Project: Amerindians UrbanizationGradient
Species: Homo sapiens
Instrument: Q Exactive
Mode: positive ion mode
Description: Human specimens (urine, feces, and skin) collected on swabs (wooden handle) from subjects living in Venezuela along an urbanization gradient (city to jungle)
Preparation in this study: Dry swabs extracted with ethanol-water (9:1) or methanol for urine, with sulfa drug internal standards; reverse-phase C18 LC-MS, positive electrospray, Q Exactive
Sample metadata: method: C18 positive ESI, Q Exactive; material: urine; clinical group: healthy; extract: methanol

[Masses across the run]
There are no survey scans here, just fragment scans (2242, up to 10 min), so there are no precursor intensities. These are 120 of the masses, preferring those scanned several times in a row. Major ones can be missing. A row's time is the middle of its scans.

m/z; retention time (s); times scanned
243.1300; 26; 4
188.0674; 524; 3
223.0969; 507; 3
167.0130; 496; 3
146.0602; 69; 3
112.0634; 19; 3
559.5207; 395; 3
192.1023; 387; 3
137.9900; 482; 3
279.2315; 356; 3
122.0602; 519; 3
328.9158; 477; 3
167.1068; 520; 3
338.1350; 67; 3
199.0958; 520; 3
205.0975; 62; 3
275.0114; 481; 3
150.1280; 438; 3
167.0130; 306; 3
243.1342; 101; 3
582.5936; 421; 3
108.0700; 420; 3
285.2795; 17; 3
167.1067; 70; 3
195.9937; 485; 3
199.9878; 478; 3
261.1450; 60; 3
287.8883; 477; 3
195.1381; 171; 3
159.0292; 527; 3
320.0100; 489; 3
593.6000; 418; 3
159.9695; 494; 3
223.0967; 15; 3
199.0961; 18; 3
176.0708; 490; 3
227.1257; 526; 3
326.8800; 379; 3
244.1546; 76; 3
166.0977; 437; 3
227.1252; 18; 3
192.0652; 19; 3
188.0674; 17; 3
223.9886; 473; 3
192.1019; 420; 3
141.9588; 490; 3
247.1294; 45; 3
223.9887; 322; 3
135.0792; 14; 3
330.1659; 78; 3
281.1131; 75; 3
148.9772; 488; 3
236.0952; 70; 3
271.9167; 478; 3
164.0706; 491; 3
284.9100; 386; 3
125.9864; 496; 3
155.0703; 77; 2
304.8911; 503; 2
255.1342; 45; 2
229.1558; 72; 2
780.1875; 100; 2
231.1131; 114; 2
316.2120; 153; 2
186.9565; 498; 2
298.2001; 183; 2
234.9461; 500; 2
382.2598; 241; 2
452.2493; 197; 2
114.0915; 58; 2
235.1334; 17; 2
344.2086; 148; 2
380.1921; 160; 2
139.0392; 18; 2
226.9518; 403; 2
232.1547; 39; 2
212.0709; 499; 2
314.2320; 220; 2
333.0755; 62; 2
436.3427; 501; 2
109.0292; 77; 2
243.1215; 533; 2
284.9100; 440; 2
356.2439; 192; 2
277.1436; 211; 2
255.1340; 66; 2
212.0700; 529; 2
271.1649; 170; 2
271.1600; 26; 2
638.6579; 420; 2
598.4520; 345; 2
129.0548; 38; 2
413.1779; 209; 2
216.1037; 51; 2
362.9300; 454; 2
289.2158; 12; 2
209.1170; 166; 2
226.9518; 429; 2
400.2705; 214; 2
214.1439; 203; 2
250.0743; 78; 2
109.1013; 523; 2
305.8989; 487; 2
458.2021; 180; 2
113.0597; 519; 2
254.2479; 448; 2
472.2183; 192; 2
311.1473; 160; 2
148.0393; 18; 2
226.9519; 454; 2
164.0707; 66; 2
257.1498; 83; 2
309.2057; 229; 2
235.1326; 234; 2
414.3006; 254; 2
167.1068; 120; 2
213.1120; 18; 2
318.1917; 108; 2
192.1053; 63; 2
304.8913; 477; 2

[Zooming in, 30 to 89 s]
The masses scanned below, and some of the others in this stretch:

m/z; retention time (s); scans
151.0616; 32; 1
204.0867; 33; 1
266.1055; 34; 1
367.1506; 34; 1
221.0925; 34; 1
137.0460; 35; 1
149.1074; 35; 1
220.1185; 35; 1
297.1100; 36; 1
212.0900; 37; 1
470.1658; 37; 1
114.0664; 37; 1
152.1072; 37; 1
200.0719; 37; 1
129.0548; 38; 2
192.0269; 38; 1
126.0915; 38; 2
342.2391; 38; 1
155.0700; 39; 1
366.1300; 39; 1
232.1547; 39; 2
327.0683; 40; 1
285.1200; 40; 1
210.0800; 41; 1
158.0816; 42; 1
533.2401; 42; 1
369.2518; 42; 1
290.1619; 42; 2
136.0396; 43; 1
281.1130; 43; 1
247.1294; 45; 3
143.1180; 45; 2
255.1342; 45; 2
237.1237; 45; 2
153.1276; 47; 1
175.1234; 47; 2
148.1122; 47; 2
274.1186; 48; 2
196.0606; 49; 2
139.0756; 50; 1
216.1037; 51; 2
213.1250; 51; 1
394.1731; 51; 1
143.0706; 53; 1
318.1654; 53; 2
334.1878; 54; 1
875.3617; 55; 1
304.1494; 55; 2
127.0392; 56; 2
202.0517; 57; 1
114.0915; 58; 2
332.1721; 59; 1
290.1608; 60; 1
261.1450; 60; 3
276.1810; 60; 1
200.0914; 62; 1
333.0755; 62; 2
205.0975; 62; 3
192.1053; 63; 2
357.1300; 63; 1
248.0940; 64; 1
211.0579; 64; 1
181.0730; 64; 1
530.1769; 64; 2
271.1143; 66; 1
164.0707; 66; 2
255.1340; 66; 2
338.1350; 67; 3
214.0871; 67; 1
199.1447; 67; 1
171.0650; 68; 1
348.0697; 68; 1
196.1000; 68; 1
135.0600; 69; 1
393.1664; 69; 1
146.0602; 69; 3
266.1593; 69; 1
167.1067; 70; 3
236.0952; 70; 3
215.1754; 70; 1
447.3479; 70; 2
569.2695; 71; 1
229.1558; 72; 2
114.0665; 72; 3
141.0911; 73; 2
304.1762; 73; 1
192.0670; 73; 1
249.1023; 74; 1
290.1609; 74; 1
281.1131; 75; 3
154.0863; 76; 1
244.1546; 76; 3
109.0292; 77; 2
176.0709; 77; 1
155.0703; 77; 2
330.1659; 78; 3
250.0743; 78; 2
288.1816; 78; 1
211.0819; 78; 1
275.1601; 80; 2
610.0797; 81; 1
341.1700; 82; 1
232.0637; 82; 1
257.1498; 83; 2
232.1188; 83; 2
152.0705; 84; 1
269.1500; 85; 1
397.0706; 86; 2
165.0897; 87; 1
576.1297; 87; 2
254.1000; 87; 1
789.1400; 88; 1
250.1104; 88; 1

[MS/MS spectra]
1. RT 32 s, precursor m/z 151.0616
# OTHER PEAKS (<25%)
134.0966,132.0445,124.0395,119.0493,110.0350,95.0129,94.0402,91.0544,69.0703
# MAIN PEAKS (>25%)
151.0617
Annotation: Ion formula probably C6H7N4O+.

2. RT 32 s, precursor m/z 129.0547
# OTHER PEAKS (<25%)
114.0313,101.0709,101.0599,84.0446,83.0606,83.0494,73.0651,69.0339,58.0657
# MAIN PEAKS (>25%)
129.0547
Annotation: C6H9O3+; most likely C6H8O3 as [M+H]+. No structure assigned.
Structure candidates for C6H8O3 [M+H]+, most likely first: 4-methoxy-3-methyl-2H-furan-5-one, COC1=C(C)COC1=O, p=0.12; 2-hydroxy-3-methoxycyclopent-2-en-1-one, COC1=C(O)C(=O)CC1, p=0.11; COC1=C(C)OCC1=O (in silico), p=0.06; none of these, p=0.71
Annotated peaks: 69.0339 = C4H5O+ loss of C2H4O2; 73.0651 = C4H9O+ loss of C2O2; 83.0494 = C5H7O+ loss of CH2O2; 101.0599 = C5H9O2+ loss of CO; 129.0547 = C6H9O3+ precursor

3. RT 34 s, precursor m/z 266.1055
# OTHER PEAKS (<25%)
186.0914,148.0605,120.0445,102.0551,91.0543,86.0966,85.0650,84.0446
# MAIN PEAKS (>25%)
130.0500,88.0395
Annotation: Formula candidates: C10H20NO5S+ 0.56. The first would be C10H19NO5S as [M+H]+. Under C10H20NO5S+: peaks explained: 148.0605 C5H10NO4+, 130.0500 C5H8NO3+, 120.0445 C7H6NO+, 102.0551 C4H8NO2+, 91.0543 C7H7+, 88.0395 C3H6NO2+, 86.0966 C5H12N+, 85.0650 C5H9O+, 84.0446 C4H6NO+.

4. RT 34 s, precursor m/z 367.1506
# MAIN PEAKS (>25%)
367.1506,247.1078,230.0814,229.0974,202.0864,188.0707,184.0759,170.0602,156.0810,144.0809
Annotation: Formula candidates: C17H23N2O7+ 0.91. The first would be C17H22N2O7 as [M+H]+. Under C17H23N2O7+: fragment formulas: 247.1078 C13H15N2O3+, 230.0814 C13H12NO3+, 229.0974 C13H13N2O2+, 202.0864 C12H12NO2+, 188.0707 C11H10NO2+, 184.0759 C12H10NO+, 170.0602 C11H8NO+, 156.0810 C11H10N+, 144.0809 C10H10N+.

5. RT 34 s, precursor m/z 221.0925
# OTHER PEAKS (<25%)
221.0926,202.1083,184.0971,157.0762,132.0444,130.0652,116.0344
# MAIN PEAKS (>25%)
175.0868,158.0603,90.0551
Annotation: [M+H]+ of C11H12N2O3; best candidate, uncertain: Oxindolylalanine, NC(CC1C(=O)Nc2ccccc21)C(=O)O.
Structure candidates for C11H12N2O3 [M+H]+, most likely first: Oxindolylalanine, NC(CC1C(=O)Nc2ccccc21)C(=O)O, p=0.56; 2-(3-amino-2-oxo-3,4-dihydro-1H-quinolin-4-yl)acetic acid, NC1C(=O)Nc2ccccc2C1CC(=O)O, p=0.04; 2-amino-3-(3-hydroxyindol-3-yl)propanoic acid, NC(CC1(O)C=Nc2ccccc21)C(=O)O, p=0.04; O=C(O)C1CC2(O)c3ccccc3NC2N1, p=0.04; none of these, p=0.32
Annotated peaks: 90.0551 = C3H8NO2+ loss of C8H5NO; 116.0344 = C4H6NO3+ loss of C7H7N; 130.0652 = C9H8N+ loss of C2H5NO3; 132.0444 = C8H6NO+ loss of C3H7NO2; 157.0762 = C10H9N2+ loss of CH2O2 + H2O; 158.0603 = C10H8NO+ loss of CH5NO2; 175.0868 = C10H11N2O+ loss of CH2O2; 221.0926 = C11H13N2O3+ precursor

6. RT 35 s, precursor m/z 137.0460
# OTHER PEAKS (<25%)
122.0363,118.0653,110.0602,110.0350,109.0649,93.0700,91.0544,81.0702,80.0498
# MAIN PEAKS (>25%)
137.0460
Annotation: C5H5N4O+; most likely C5H4N4O as [M+H]+. No structure assigned.

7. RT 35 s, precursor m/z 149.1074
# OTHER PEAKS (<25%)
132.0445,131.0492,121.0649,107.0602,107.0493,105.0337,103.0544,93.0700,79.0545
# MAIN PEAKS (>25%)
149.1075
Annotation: C9H13N2+; most likely C9H12N2 as [M+H]+. No structure assigned.

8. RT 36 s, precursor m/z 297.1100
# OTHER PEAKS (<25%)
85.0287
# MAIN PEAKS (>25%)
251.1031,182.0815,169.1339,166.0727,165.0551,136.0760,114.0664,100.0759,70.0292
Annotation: C13H17N2O6+; most likely C13H16N2O6 as [M+H]+. No structure assigned. A better scan would help confirm this.
Structure candidates for C13H16N2O6 [M+H]+, most likely first: NC(CC(=O)NC(Cc1ccc(O)cc1)C(=O)O)C(=O)O, p=0.43; Aspartyltyrosine, NC(CC(=O)O)C(=O)NC(Cc1ccc(O)cc1)C(=O)O, p=0.06; none of these, p=0.51
Annotated peaks: 70.0292 = C3H4NO+; 85.0287 = C4H5O2+; 100.0759 = C5H10NO+ loss of C8H7NO5; 136.0760 = C8H10NO+ loss of C5H7NO5; 165.0551 = C9H9O3+ loss of C4H8N2O3; 182.0815 = C9H12NO3+ loss of C4H5NO3; 251.1031 = C12H15N2O4+ loss of CH2O2

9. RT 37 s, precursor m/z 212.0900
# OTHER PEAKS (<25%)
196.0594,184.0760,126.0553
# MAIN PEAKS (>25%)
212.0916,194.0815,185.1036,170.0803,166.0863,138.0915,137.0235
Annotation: Losses from the precursor: C2H2O to 170.0803.

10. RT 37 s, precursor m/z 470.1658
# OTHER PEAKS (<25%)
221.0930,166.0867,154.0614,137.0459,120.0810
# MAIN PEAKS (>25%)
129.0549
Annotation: Ion formula probably C21H28NO11+.
Annotated peaks: 120.0810 = C8H10N+; 129.0549 = C6H9O3+; 166.0867 = C9H12NO2+

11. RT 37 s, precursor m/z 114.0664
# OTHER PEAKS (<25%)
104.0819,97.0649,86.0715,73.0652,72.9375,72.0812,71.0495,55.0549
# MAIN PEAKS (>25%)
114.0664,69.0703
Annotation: Ion formula probably C4H8N3O+. A better scan would help confirm this.

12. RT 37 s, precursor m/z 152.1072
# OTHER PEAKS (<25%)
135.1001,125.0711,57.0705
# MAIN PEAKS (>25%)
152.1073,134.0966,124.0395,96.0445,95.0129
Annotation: C9H14NO+; most likely C9H13NO as [M+H]+. No structure assigned.

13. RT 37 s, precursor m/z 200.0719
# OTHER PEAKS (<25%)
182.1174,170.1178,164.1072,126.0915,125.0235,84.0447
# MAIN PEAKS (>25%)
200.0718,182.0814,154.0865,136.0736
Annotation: Ion formula C7H15NNaO2S+; adduct and structure open. Another ion of the same compound would help confirm this. Some main peaks are unassigned, so the spectrum may be mixed.

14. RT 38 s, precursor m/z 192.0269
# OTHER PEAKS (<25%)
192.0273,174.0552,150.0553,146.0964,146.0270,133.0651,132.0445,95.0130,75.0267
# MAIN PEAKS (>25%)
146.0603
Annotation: Ion formula C7H7NNaO4+; adduct and structure open. Another ion of the same compound would help confirm this. Some main peaks are unassigned, so the spectrum may be mixed.

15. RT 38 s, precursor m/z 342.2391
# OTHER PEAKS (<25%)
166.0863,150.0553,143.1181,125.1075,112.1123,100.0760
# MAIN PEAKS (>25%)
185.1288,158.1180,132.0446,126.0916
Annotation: Ion formula probably C17H32N3O4+. Another ion of the same compound would help confirm this.
Annotated peaks: 100.0760 = C5H10NO+; 112.1123 = C7H14N+; 125.1075 = C7H13N2+; 126.0916 = C7H12NO+; 132.0446 = C8H6NO+; 143.1181 = C7H15N2O+ loss of C10H17NO3; 150.0553 = C8H8NO2+; 158.1180 = C8H16NO2+ loss of C9H16N2O2; 166.0863 = C9H12NO2+ loss of C8H20N2O2; 185.1288 = C9H17N2O2+ loss of C8H15NO2

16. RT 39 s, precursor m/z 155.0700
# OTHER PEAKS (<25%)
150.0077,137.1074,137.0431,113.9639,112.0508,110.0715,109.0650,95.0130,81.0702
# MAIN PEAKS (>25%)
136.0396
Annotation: Ion formula probably C8H11O3+. Some main peaks are unassigned, so the spectrum may be mixed.

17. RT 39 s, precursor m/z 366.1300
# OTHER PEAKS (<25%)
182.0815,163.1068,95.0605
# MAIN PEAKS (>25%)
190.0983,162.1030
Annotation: Losses from the precursor: C6H8O6 to 190.0983. Formula candidates: C16H20N3O7+ 0.57. The first would be C16H19N3O7 as [M+H]+. Under C16H20N3O7+: fragment formulas: 190.0983 C10H12N3O+, 182.0815 C9H12NO3+, 162.1030 C9H12N3+, 95.0605 C5H7N2+.

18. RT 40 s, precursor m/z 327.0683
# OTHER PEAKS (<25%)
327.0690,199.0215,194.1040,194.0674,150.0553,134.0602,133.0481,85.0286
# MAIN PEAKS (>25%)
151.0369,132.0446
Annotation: Ion formula C12H16NaO9+; adduct and structure open. A better scan would help confirm this. Some main peaks are unassigned, so the spectrum may be mixed.

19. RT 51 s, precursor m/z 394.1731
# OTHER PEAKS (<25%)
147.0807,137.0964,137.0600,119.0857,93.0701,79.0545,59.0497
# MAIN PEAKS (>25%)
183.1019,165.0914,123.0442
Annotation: Ion formula probably C16H28NO10+. A better scan would help confirm this.
Annotated peaks: 59.0497 = C3H7O+; 79.0545 = C6H7+; 93.0701 = C7H9+; 119.0857 = C9H11+; 123.0442 = C7H7O2+; 137.0600 = C8H9O2+; 137.0964 = C9H13O+; 147.0807 = C10H11O+; 165.0914 = C10H13O2+; 183.1019 = C10H15O3+

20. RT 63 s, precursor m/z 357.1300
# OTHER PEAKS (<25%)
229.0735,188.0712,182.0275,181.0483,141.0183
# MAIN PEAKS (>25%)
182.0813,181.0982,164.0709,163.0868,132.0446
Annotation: Losses from the precursor: C6H8O6 to 181.0982. Formula candidates: C15H21N2O8+ 0.80. The first would be C15H20N2O8 as [M+H]+. Under C15H21N2O8+: peaks explained: 188.0712 C11H10NO2+, 182.0813 C9H12NO3+, 181.0982 C9H13N2O2+, 164.0709 C9H10NO2+, 163.0868 C9H11N2O+, 141.0183 C6H5O4+, 132.0446 C8H6NO+.

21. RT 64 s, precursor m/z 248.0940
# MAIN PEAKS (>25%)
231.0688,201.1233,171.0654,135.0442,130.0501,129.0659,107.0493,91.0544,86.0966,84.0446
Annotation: C13H14NO4+; most likely C13H13NO4 as [M+H]+. No structure assigned.
Annotated peaks: 84.0446 = C4H6NO+ loss of C9H8O3; 91.0544 = C7H7+ loss of C6H7NO4; 107.0493 = C7H7O+ loss of C6H7NO3; 130.0501 = C5H8NO3+ loss of C8H6O; 135.0442 = C8H7O2+ loss of C5H7NO2; 171.0654 = C8H11O4+ loss of C5H3N

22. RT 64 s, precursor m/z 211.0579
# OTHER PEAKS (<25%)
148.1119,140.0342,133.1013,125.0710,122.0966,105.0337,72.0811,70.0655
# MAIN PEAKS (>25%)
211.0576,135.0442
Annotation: By mass alone: 140.0342 C6H6NO3+.

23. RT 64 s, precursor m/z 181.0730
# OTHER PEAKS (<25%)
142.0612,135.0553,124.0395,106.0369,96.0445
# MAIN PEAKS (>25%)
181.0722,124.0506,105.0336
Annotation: Ion formula C7H9N4O2+; adduct and structure open.

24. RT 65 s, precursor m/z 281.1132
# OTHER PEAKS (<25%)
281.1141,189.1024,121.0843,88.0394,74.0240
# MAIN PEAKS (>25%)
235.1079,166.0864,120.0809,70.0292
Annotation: [M+H]+ of C13H16N2O5; best candidate, uncertain: beta-aspartyl-phenylalanine, NC(CC(=O)NC(Cc1ccccc1)C(=O)O)C(=O)O.
Structure candidates for C13H16N2O5 [M+H]+, most likely first: beta-aspartyl-phenylalanine, NC(CC(=O)NC(Cc1ccccc1)C(=O)O)C(=O)O, p=0.62; Asp-Phe, NC(CC(=O)O)C(=O)NC(Cc1ccccc1)C(=O)O, p=0.05; none of these, p=0.33
Annotated peaks: 70.0292 = C3H4NO+; 74.0240 = C2H4NO2+; 88.0394 = C3H6NO2+ loss of C10H11NO3; 120.0809 = C8H10N+ loss of C5H7NO5; 166.0864 = C9H12NO2+ loss of C4H5NO3; 189.1024 = C11H13N2O+ loss of C2H4O4; 235.1079 = C12H15N2O3+ loss of CH2O2; 281.1141 = C13H17N2O5+ precursor

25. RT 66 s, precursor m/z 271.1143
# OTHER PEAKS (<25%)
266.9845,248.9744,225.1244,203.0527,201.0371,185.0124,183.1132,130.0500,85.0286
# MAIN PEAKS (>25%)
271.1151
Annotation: Losses from the precursor: C5H8 to 203.0527. By mass alone: 85.0286 C4H5O2+.

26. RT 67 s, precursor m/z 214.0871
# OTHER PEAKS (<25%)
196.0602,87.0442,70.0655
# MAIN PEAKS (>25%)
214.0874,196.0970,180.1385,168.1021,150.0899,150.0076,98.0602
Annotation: Ion formula probably C8H17NNaO2S+. Another ion of the same compound would help confirm this.

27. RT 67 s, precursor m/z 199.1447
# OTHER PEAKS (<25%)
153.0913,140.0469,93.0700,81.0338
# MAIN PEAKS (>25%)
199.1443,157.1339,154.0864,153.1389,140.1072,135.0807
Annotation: C10H19N2O2+; most likely C10H18N2O2 as [M+H]+. No structure assigned.
Annotated peaks: 81.0338 = C5H5O+ loss of C5H14N2O; 93.0700 = C7H9+ loss of C3H10N2O2; 135.0807 = C9H11O+; 140.1072 = C8H14NO+ loss of C2H5NO; 153.0913 = C9H13O2+ loss of CH6N2; 153.1389 = C9H17N2+ loss of CH2O2; 154.0864 = C8H12NO2+ loss of C2H7N; 157.1339 = C8H17N2O+ loss of C2H2O; 199.1443 = C10H19N2O2+ precursor

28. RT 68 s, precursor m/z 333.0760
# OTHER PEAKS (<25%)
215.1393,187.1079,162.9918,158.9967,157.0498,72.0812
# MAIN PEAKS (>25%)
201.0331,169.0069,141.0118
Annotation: [M+H]+ of C12H16N2O7S, probably COC(=O)Cc1cn(C2OC(CO)C(O)C2O)c(=S)[nH]c1=O. Class: Pyrimidine nucleosides.
Structure candidates, most likely first: COC(=O)Cc1cn(C2OC(CO)C(O)C2O)c(=S)[nH]c1=O as [M+H]+, p=0.73; COC(=O)CSc1[nH]c(=O)cc[n+]1C1OC(CO)C(O)C1O as [M+H]+, p=0.04; none of these, p=0.23
Annotated peaks: 72.0812 = C4H10N+; 141.0118 = C5H5N2OS+ loss of C7H12O6; 157.0498 = C7H9O4+ loss of C5H8N2O3S; 158.9967 = C2H7O6S+ loss of C10H10N2O; 169.0069 = C6H5N2O2S+ loss of C6H12O5; 187.1079 = C8H15N2O3+ loss of C4H2O4S; 201.0331 = C7H9N2O3S+ from *n1cc(CC(=O)OC)c(=O)[nH]c1=S

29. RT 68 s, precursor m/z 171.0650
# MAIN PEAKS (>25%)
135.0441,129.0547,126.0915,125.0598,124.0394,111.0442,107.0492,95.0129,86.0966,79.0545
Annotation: Losses from the precursor: 2 H2O to 135.0441, CH2O2 to 125.0598, C2H4O2 to 111.0442, CH2O2 + H2O to 107.0492. By mass alone: 95.0129 C5H3O2+, 79.0545 C6H7+.

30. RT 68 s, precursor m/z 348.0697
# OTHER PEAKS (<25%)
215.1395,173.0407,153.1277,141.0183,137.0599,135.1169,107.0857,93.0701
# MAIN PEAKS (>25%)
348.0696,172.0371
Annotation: C14H15NNaO8+; most likely C14H15NO8 as [M+Na]+. No structure assigned. Class: Organooxygen compounds.
Annotated peaks: 93.0701 = C7H9+; 107.0857 = C8H11+; 137.0599 = C8H9O2+; 141.0183 = C6H5O4+; 172.0371 = C8H7NNaO2+ loss of C6H8O6; 348.0696 = C14H15NNaO8+ precursor

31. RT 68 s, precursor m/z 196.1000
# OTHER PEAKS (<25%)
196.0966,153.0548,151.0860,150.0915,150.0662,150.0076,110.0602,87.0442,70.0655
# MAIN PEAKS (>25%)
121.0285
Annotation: Unassigned.

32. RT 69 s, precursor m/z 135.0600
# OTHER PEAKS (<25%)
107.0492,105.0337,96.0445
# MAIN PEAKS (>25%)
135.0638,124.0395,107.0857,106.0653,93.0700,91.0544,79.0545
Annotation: Not annotated.

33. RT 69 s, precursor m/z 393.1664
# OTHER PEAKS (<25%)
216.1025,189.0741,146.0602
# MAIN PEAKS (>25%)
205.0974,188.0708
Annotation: Formula candidates: C19H25N2O7+ 0.35.

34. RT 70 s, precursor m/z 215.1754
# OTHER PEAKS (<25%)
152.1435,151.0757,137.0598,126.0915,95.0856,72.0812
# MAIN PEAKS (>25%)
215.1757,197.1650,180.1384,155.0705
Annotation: C11H23N2O2+; most likely C11H22N2O2 as [M+H]+. No structure assigned.
Annotated peaks: 72.0812 = C4H10N+ loss of C7H13NO2; 95.0856 = C7H11+ loss of C4H12N2O2; 126.0915 = C7H12NO+ loss of C4H11NO; 152.1435 = C10H18N+ loss of CH5NO2; 180.1384 = C11H18NO+ loss of H2O + NH3; 197.1650 = C11H21N2O+ loss of H2O; 215.1757 = C11H23N2O2+ precursor

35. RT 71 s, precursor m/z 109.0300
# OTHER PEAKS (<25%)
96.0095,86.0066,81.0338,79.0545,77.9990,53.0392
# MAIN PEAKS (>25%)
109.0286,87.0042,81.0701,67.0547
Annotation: By mass alone: 81.0338 C5H5O+, 53.0392 C4H5+.

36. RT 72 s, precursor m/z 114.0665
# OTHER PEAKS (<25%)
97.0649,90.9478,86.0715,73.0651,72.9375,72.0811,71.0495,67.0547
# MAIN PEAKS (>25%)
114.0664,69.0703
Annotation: Ion formula probably C4H8N3O+. A better scan would help confirm this.

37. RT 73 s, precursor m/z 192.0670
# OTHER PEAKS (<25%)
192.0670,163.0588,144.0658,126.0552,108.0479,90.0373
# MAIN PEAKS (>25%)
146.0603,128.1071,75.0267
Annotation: C10H10NO3+; most likely C10H9NO3 as [M+H]+. No structure assigned. Some main peaks are unassigned, so the spectrum may be mixed.

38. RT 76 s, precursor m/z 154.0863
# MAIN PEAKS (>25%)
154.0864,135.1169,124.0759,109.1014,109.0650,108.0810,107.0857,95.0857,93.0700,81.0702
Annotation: Ion formula probably C8H12NO2+.
Annotated peaks: 81.0702 = C6H9+ loss of C2H3NO2; 93.0700 = C7H9+ loss of CH3NO2; 95.0857 = C7H11+ loss of CHNO2; 108.0810 = C7H10N+ loss of CH2O2; 109.0650 = C7H9O+ loss of CH3NO; 124.0759 = C7H10NO+ loss of CH2O; 154.0864 = C8H12NO2+ precursor

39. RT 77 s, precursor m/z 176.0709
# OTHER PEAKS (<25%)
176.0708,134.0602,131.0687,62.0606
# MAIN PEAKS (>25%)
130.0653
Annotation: [M+H]+ of C10H9NO2; a weak lead is Indole-3-acetic acid, O=C(O)Cc1c[nH]c2ccccc12 or something close to it. Class: Indoles and derivatives.
Structure candidates for C10H9NO2 [M+H]+, most likely first: Indole-3-acetic acid, O=C(O)Cc1c[nH]c2ccccc12, p=0.47; 1H-indol-3-ylmethyl formate, O=COCc1c[nH]c2ccccc12, p=0.04; none of these, p=0.49
Annotated peaks: 130.0653 = C9H8N+ loss of CH2O2; 134.0602 = C8H8NO+ loss of C2H2O; 176.0708 = C10H10NO2+ precursor

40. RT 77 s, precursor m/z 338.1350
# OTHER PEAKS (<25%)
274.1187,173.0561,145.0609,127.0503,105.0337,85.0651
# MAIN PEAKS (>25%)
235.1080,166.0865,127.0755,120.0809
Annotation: [M+H]+ of C15H19N3O6; a weak lead is Asp-Gly-Phe, NC(CC(=O)O)C(=O)NCC(=O)NC(Cc1ccccc1)C(=O)O or something close to it.
Structure candidates for C15H19N3O6 [M+H]+, most likely first: Asp-Gly-Phe, NC(CC(=O)O)C(=O)NCC(=O)NC(Cc1ccccc1)C(=O)O, p=0.22; none of these, p=0.78
Annotated peaks: 85.0651 = C5H9O+; 105.0337 = C7H5O+; 120.0809 = C8H10N+; 127.0503 = C5H7N2O2+; 127.0755 = C7H11O2+; 145.0609 = C5H9N2O3+ loss of C10H11NO3; 166.0865 = C9H12NO2+ loss of C6H8N2O4; 173.0561 = C6H9N2O4+ loss of C9H11NO2; 235.1080 = C12H15N2O3+ loss of C3H5NO3; 274.1187 = C14H16N3O3+ loss of CH2O2 + H2O

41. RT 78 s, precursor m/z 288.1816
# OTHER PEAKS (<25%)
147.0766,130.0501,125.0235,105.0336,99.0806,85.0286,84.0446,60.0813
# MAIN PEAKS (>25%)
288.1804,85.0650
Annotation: C14H26NO5+; most likely C14H25NO5 as [M+H]+. No structure assigned.
Structure candidates for C14H25NO5 [M+H]+, most likely first: C[N+](C)(C)CC(CC(=O)[O-])OC(=O)CC1CCCCO1 (in silico), p=0.09; none of these, p=0.91
Annotated peaks: 60.0813 = C3H10N+; 84.0446 = C4H6NO+; 85.0286 = C4H5O2+; 85.0650 = C5H9O+; 99.0806 = C6H11O+ loss of C8H15NO4; 105.0336 = C7H5O+; 125.0235 = C6H5O3+; 130.0501 = C5H8NO3+ loss of C9H18O2; 288.1804 = C14H26NO5+ precursor

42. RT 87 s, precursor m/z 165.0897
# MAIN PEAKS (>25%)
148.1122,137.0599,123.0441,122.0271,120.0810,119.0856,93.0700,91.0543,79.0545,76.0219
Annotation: By mass alone: 120.0810 C8H10N+, 119.0856 C9H11+, 93.0700 C7H9+, 91.0543 C7H7+, 79.0545 C6H7+. Possible markers: 120.0810 (phenylalanine immonium), 91.0543 (benzyl or tropylium).

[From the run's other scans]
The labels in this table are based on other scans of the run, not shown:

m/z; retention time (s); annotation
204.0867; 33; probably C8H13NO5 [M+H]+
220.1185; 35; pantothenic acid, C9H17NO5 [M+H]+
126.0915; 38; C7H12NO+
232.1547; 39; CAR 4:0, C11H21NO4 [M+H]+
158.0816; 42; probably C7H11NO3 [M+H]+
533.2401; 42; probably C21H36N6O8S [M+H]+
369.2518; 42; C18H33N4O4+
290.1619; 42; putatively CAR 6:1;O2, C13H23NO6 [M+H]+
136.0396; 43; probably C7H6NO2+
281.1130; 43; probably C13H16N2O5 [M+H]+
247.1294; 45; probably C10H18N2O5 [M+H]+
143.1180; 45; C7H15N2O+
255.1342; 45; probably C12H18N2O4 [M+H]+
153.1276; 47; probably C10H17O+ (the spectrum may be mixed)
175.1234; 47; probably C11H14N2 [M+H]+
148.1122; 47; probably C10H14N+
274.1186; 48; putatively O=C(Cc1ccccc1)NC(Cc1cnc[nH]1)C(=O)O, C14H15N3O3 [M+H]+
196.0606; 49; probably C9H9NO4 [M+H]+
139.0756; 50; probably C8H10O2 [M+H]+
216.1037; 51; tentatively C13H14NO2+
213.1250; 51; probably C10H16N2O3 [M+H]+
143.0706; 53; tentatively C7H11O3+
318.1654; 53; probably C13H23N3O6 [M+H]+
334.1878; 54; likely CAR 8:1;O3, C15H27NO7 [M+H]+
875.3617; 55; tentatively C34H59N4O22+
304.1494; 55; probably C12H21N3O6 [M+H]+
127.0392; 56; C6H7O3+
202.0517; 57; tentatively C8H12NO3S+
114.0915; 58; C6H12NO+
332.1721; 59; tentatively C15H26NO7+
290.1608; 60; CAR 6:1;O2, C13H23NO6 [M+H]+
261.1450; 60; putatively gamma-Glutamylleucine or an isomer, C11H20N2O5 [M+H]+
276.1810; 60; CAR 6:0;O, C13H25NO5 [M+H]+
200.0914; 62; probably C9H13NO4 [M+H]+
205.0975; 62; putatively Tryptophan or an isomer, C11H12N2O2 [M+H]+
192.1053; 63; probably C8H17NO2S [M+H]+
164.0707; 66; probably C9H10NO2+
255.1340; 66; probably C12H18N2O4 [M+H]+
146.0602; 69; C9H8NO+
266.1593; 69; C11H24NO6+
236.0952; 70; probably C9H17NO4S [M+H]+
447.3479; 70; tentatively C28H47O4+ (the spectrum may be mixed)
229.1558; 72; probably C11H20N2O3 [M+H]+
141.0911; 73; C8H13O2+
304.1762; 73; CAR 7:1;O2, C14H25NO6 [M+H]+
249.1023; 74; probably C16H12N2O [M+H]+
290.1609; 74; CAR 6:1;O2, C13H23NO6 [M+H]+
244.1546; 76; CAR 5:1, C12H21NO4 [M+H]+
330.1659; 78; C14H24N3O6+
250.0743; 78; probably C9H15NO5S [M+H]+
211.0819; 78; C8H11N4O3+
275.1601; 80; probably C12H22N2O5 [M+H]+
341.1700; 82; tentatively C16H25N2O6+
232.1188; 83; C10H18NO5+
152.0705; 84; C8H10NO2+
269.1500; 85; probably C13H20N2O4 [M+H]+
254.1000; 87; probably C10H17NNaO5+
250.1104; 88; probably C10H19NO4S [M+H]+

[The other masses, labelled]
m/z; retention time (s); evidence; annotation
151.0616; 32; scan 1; tentatively C6H7N4O+
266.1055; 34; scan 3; unlabelled
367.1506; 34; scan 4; unlabelled
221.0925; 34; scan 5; tentatively Oxindolylalanine, C11H12N2O3 [M+H]+
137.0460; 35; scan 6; probably C5H4N4O [M+H]+
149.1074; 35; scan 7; probably C9H12N2 [M+H]+
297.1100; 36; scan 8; probably C13H16N2O6 [M+H]+
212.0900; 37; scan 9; unlabelled
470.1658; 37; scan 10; tentatively C21H28NO11+
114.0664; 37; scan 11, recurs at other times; tentatively C4H8N3O+ (perhaps background, or a peak's tail)
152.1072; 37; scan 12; probably C9H13NO [M+H]+
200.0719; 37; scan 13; probably C7H15NNaO2S+ (the spectrum may be mixed)
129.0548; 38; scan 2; probably C6H8O3 [M+H]+
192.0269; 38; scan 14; probably C7H7NNaO4+ (the spectrum may be mixed)
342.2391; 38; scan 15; tentatively C17H32N3O4+
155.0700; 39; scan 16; tentatively C8H11O3+ (the spectrum may be mixed)
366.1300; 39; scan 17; unlabelled
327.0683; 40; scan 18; probably C12H16NaO9+ (the spectrum may be mixed)
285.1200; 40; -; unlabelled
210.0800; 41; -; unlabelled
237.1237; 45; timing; probably [M+H-H2O]+ of the molecule that gives 255.1342 (C12H18N2O4)
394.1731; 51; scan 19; tentatively C16H28NO10+
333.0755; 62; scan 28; likely COC(=O)Cc1cn(C2OC(CO)C(O)C2O)c(=S)[nH]c1=O, C12H16N2O7S [M+H]+
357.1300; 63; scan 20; unlabelled
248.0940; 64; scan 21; probably C13H13NO4 [M+H]+
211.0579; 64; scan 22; unlabelled
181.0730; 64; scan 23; probably C7H9N4O2+
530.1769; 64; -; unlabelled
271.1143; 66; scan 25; unlabelled
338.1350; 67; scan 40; tentatively Asp-Gly-Phe or an isomer, C15H19N3O6 [M+H]+
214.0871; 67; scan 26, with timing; probably [M+Na]+ of the molecule that gives 192.1053 (C8H17NO2S)
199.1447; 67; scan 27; probably C10H18N2O2 [M+H]+
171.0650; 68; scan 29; unlabelled
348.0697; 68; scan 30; probably C14H15NO8 [M+Na]+
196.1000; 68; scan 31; unlabelled
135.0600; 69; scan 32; unlabelled
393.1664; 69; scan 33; unlabelled
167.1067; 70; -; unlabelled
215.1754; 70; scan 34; probably C11H22N2O2 [M+H]+
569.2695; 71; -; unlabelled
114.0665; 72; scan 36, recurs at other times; tentatively C4H8N3O+ (perhaps background, or a peak's tail)
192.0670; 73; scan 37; probably C10H9NO3 [M+H]+ (the spectrum may be mixed)
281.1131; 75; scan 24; tentatively beta-aspartyl-phenylalanine, C13H16N2O5 [M+H]+
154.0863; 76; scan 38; tentatively C8H12NO2+
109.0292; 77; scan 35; unlabelled
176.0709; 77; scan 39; tentatively Indole-3-acetic acid or an isomer, C10H9NO2 [M+H]+
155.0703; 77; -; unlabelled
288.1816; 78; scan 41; probably C14H25NO5 [M+H]+
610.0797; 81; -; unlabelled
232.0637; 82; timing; probably [M+H-H2O]+ of the molecule that gives 250.0743 (C9H15NO5S)
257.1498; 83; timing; probably [M+H-H2O]+ of the molecule that gives 275.1601 (C12H22N2O5)
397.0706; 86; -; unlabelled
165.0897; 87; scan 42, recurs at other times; unlabelled (perhaps background, or a peak's tail)
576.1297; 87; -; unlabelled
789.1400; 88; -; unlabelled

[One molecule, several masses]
- At 45 s, 2 masses probably come from one molecule, C12H18N2O4: 255.1342 [M+H]+ and 237.1237 [M+H-H2O]+.
- At 63 s, 2 masses probably come from one molecule, C8H17NO2S: 192.1053 [M+H]+ and 214.0871 [M+Na]+.
- At 78 s, 2 masses probably come from one molecule, C9H15NO5S: 250.0743 [M+H]+ and 232.0637 [M+H-H2O]+.
- At 80 s, 2 masses probably come from one molecule, C12H22N2O5: 275.1601 [M+H]+ and 257.1498 [M+H-H2O]+.